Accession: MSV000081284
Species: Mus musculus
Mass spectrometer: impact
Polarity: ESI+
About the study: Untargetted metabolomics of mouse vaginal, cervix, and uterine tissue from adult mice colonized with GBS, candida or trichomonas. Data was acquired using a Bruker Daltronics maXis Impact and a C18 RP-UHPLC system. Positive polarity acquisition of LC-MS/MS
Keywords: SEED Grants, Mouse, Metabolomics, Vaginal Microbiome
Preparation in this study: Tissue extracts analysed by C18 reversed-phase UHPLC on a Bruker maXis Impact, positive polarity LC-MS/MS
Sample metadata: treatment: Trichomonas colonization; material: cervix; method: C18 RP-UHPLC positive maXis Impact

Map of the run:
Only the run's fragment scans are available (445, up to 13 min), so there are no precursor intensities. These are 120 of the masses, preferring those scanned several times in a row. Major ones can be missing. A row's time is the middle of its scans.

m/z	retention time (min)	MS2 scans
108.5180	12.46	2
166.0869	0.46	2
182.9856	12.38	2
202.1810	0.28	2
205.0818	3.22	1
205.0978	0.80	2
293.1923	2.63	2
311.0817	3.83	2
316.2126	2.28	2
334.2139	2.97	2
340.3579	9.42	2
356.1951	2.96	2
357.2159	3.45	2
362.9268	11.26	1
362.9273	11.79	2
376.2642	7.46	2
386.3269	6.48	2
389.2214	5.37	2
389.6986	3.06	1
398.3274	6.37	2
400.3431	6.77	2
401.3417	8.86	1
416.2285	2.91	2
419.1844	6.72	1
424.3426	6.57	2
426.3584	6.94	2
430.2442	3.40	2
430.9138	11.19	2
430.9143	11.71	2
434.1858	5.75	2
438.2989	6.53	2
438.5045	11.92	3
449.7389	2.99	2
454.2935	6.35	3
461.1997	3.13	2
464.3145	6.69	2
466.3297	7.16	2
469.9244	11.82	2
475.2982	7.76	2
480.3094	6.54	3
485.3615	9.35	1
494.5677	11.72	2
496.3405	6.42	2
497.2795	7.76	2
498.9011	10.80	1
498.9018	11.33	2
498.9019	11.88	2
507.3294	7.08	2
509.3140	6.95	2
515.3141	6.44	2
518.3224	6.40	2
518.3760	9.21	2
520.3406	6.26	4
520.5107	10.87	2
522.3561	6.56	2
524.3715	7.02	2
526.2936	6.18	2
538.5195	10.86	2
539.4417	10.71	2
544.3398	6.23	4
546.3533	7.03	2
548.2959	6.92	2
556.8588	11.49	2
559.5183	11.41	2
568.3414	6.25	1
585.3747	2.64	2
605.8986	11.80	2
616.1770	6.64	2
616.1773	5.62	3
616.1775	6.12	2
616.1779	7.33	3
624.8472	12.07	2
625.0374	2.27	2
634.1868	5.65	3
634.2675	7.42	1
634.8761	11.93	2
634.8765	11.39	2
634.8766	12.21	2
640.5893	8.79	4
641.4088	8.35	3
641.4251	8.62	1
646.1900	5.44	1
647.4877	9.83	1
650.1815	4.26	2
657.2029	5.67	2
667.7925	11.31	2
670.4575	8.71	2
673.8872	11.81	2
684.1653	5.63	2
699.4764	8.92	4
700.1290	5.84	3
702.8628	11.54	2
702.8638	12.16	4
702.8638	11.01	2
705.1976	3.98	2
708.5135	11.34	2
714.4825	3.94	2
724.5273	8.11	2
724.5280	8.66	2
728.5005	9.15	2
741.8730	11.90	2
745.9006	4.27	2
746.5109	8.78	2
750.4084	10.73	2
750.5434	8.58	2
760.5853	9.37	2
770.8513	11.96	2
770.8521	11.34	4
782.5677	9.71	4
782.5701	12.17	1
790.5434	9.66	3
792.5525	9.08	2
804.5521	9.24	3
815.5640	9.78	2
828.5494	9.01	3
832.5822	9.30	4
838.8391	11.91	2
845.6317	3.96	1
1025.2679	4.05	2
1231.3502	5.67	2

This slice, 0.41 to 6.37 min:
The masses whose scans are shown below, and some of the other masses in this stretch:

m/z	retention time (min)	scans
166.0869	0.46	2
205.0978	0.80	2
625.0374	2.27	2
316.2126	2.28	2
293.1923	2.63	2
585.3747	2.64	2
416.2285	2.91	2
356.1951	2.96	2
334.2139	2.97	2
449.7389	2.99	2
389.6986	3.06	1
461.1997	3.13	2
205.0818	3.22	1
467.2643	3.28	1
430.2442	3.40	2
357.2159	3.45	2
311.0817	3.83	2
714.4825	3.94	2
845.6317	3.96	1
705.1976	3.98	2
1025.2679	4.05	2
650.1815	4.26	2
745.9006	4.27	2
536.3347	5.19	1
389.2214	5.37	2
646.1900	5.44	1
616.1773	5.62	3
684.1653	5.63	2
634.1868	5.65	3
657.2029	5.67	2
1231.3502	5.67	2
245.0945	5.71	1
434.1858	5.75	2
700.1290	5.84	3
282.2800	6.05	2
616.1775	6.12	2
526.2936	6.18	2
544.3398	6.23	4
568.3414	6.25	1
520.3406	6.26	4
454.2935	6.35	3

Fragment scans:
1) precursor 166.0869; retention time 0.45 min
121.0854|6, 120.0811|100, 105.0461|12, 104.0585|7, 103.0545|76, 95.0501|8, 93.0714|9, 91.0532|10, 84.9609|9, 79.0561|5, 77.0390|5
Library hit: Phenylalanine; C9H11NO2; [M+H]+; NC(Cc1ccccc1)C(=O)O.
Assigned peaks: 95.0501 C6H7O+; 103.0545 C8H7+; 120.0811 C8H10N+ phenylalanine immonium

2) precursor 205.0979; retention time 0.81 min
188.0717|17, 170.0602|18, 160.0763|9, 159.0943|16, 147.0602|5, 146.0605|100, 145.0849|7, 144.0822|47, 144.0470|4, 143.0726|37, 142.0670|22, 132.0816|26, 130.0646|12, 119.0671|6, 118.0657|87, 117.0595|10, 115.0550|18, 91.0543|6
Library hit: Tryptophan; C11H12N2O2; [M+H]+; NC(Cc1c[nH]c2ccccc12)C(=O)O. Isomers are not excluded.
Assigned peaks: 91.0543 C7H7+; 115.0550 C9H7+; 118.0657 C8H8N+ (*c1c[nH]c2ccccc12); 132.0816 C9H10N+ (*Cc1c[nH]c2ccccc12); 144.0822 C10H10N+; 146.0605 C9H8NO+; 170.0602 C11H8NO+; 188.0717 C11H10NO2+

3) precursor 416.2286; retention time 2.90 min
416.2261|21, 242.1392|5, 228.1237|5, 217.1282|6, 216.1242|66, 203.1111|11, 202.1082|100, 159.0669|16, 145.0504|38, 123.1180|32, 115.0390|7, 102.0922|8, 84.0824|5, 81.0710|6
Ion C20H34NO8+, likely [M+H]+ of C20H33NO8; structure open. Estimated probability 0.94.
Assigned peaks: 81.0710 C6H9+; 102.0922 C5H12NO+; 115.0390 C5H7O3+; 123.1180 C9H15+; 145.0504 C6H9O4+; 159.0669 C7H11O4+; 202.1082 C9H16NO4+; 216.1242 C10H18NO4+; 228.1237 C11H18NO4+; 242.1392 C12H20NO4+; 416.2261 precursor

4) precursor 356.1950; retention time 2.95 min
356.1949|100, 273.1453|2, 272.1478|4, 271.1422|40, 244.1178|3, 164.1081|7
Ion C18H27N3NaO3+, likely [M+Na]+ of C18H27N3O3; structure open. Another ion of the same compound would help confirm this. Estimated probability 0.85.
Assigned peaks: 164.1081 C10H14NO+; 271.1422 C14H20N2NaO2+; 356.1949 precursor

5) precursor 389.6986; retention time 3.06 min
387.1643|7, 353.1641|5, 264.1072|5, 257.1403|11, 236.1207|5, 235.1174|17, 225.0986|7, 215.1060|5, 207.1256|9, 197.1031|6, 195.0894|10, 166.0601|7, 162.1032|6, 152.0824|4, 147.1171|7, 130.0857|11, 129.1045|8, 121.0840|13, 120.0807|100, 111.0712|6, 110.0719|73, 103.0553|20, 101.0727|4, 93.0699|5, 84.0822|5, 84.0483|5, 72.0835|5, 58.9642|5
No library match. Formula: undetermined. Small ions: 162.1032 C9H12N3+, 147.1171 C11H15+, 120.0807 C8H10N+, 103.0553 C8H7+, 93.0699 C7H9+. Often a marker: 120.0807 (phenylalanine immonium); isomers are possible.

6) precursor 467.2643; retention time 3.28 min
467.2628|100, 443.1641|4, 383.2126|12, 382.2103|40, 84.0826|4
Ion C24H36N4NaO4+, likely [M+Na]+ of C24H36N4O4; structure open. Estimated probability 0.79.
Structure candidates for C24H36N4O4 [M+Na]+, most likely first: 0.14 CC(C)NC(=O)N1CCC(CC(=O)O)C(CCN2CC3CC(C2)c2cccc(=O)n2C3)C1; 0.06 CCCNC(=O)N(C)CC1Oc2ncc(C3=CCCC3)cc2C(=O)N(C(C)CO)CC1C; 0.80 none of these
Assigned peaks: 382.2103 C20H29N3NaO3+; 467.2628 precursor

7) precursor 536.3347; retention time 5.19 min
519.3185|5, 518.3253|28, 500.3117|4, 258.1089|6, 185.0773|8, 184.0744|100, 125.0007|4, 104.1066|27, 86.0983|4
Ion C26H51NO8P+, likely [M+H]+ of C26H50NO8P; structure open. This scan alone may not settle the call. Estimated probability 0.76.
Assigned peaks: 104.1066 C5H14NO+; 125.0007 C2H6O4P+; 184.0744 C5H15NO4P+; 518.3253 C26H49NO7P+

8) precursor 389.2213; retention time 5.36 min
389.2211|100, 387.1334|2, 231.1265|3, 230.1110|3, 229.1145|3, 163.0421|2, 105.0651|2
Best ion formula, uncertain: C23H30N2NaO2+. This scan alone may not settle the call.

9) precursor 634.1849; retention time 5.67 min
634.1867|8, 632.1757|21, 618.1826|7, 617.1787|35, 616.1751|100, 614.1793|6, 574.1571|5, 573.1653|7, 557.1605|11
Level 4: C34H22F3N7O3 | [M+H]+.
Assigned peaks: 573.1653 C33H20F3N6O+; 614.1793 C34H22F2N7O3+; 616.1751 C34H21F3N7O2+; 634.1867 precursor

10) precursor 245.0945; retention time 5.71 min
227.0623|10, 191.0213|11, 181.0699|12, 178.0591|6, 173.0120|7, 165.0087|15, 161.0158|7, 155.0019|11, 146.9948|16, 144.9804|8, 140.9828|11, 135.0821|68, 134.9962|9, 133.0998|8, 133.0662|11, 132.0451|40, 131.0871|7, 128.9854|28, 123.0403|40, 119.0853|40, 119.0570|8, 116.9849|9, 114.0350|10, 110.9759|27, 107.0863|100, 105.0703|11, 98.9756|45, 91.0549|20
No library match. Formula: undetermined. Small ions: 131.0871 C10H11+, 119.0853 C9H11+, 107.0863 C8H11+, 105.0703 C8H9+, 91.0549 C7H7+. Often a marker: 91.0549 (benzyl or tropylium); isomers are possible.

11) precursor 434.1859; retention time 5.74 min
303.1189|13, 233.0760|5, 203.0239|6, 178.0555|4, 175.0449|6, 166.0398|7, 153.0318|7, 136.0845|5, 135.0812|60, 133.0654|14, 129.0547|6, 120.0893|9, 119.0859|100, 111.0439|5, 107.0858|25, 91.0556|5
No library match. Formula: undetermined. Small ions: 135.0812 C9H11O+, 119.0859 C9H11+, 107.0858 C8H11+.

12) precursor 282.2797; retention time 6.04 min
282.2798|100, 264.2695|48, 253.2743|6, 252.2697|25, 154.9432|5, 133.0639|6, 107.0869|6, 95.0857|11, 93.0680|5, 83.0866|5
Composition C18H36NO+; not identified further. Estimated probability 1.00.
Assigned peaks: 83.0866 C6H11+; 95.0857 C7H11+; 107.0869 C8H11+; 252.2697 C17H34N+; 264.2695 C18H34N+; 282.2798 precursor

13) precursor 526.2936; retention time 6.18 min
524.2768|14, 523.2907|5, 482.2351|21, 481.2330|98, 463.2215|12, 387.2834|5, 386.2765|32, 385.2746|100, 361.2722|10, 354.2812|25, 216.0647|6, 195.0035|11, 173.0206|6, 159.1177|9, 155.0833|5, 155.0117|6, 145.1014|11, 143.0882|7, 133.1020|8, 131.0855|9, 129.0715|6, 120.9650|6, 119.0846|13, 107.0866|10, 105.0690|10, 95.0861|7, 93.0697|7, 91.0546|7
Fragments are those of a lysophosphatidylethanolamine. Mass fits LPE 22:6, C27H44NO7P, as [M+H]+. Double-bond position and branching are not determined.
Assigned peaks: 91.0546 C7H7+; 93.0697 C7H9+; 95.0861 C7H11+; 107.0866 C8H11+; 129.0715 C10H9+; 131.0855 C10H11+; 133.1020 C10H13+; 145.1014 C11H13+; 155.0117 C3H8O5P+; 155.0833 C5H16O3P+; 159.1177 C12H15+; 216.0647 C5H15NO6P+; 354.2812 C24H36NO+; 385.2746 C25H37O3+

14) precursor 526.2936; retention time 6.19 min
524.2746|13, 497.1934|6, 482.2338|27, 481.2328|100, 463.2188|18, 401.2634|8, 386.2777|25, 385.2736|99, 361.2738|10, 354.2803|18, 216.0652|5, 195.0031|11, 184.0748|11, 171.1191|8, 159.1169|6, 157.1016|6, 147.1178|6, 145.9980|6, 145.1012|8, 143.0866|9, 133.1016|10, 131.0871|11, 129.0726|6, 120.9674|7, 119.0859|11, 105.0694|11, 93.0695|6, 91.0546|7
Best ion formula, uncertain: C27H45NO7P+.

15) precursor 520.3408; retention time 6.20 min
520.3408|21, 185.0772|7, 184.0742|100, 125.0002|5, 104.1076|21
LPC 18:2, C26H50NO7P, [M+H]+; lysophosphatidylcholine by its class-specific fragments. The chain is known only by its carbons and double bonds.
Assigned peaks: 104.1076 C5H14NO+; 125.0002 C2H6O4P+; 184.0742 C5H15NO4P+; 520.3408 precursor

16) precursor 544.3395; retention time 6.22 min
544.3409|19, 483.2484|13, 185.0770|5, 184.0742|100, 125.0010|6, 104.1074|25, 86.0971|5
Likely the lipid LPC 20:4 (C28H50NO7P, [M+H]+). Estimated probability 0.73.
Assigned peaks: 86.0971 C5H12N+; 104.1074 C5H14NO+; 125.0010 C2H6O4P+; 184.0742 C5H15NO4P+; 544.3409 precursor

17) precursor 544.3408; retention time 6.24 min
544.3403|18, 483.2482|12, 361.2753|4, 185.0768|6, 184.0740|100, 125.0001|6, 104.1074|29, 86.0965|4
Fragments are those of a lysophosphatidylcholine. Mass fits LPC 20:4, C28H50NO7P, as [M+H]+. Double-bond position and branching are not determined.
Assigned peaks: 86.0965 C5H12N+; 104.1074 C5H14NO+; 125.0001 C2H6O4P+; 184.0740 C5H15NO4P+; 361.2753 C23H37O3+; 544.3403 precursor

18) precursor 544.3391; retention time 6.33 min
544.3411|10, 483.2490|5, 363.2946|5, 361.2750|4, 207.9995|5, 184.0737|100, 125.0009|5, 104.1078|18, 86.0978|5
[M+H]+ of LPC 20:4, C28H50NO7P (rule-based lipid annotation).
Assigned peaks: 86.0978 C5H12N+; 104.1078 C5H14NO+; 125.0009 C2H6O4P+; 184.0737 C5H15NO4P+; 361.2750 C23H37O3+; 544.3411 precursor

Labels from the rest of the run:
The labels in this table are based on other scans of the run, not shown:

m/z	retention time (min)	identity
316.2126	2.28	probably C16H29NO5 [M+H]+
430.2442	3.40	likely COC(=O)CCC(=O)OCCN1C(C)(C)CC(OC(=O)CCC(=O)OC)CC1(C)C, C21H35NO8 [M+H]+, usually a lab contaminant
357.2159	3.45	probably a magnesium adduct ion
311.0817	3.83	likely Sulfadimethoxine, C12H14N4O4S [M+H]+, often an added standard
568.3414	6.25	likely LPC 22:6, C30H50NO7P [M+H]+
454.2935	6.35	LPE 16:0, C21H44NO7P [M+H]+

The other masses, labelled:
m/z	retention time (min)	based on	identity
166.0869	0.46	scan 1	putatively Phenylalanine, C9H11NO2 [M+H]+
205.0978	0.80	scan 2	putatively Tryptophan, C11H12N2O2 [M+H]+
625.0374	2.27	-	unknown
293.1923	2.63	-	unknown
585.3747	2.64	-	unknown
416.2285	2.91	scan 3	probably C20H33NO8 [M+H]+
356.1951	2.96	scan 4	probably C18H27N3O3 [M+Na]+
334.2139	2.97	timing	probably [M+H]+ of the molecule that gives 356.1951 (C18H27N3O3)
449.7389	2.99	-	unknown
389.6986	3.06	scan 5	unknown
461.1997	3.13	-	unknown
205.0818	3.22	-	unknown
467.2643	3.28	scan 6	probably C24H36N4O4 [M+Na]+
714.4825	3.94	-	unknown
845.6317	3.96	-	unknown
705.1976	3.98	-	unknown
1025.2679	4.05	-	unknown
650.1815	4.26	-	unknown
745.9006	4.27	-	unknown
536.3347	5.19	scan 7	probably C26H50NO8P [M+H]+
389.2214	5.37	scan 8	tentatively C23H30N2NaO2+
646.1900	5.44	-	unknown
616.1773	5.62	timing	probably [M+H-H2O]+ of the molecule that gives 634.1868 (C34H22F3N7O3)
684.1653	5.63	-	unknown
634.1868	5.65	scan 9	probably C34H22F3N7O3 [M+H]+
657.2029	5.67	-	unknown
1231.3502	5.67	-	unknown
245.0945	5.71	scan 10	unknown
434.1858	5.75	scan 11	unknown
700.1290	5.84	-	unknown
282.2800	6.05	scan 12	C18H36NO+
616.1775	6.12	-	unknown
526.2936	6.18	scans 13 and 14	LPE 22:6, C27H44NO7P [M+H]+
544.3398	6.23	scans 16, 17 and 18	likely LPC 20:4, C28H50NO7P [M+H]+
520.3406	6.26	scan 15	LPC 18:2, C26H50NO7P [M+H]+

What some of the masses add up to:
- At 2.96 min, 2 masses probably come from one molecule, C18H27N3O3: 356.1951 [M+Na]+ and 334.2139 [M+H]+.
- At 5.65 min, 2 masses probably come from one molecule, C34H22F3N7O3: 634.1868 [M+H]+ and 616.1773 [M+H-H2O]+.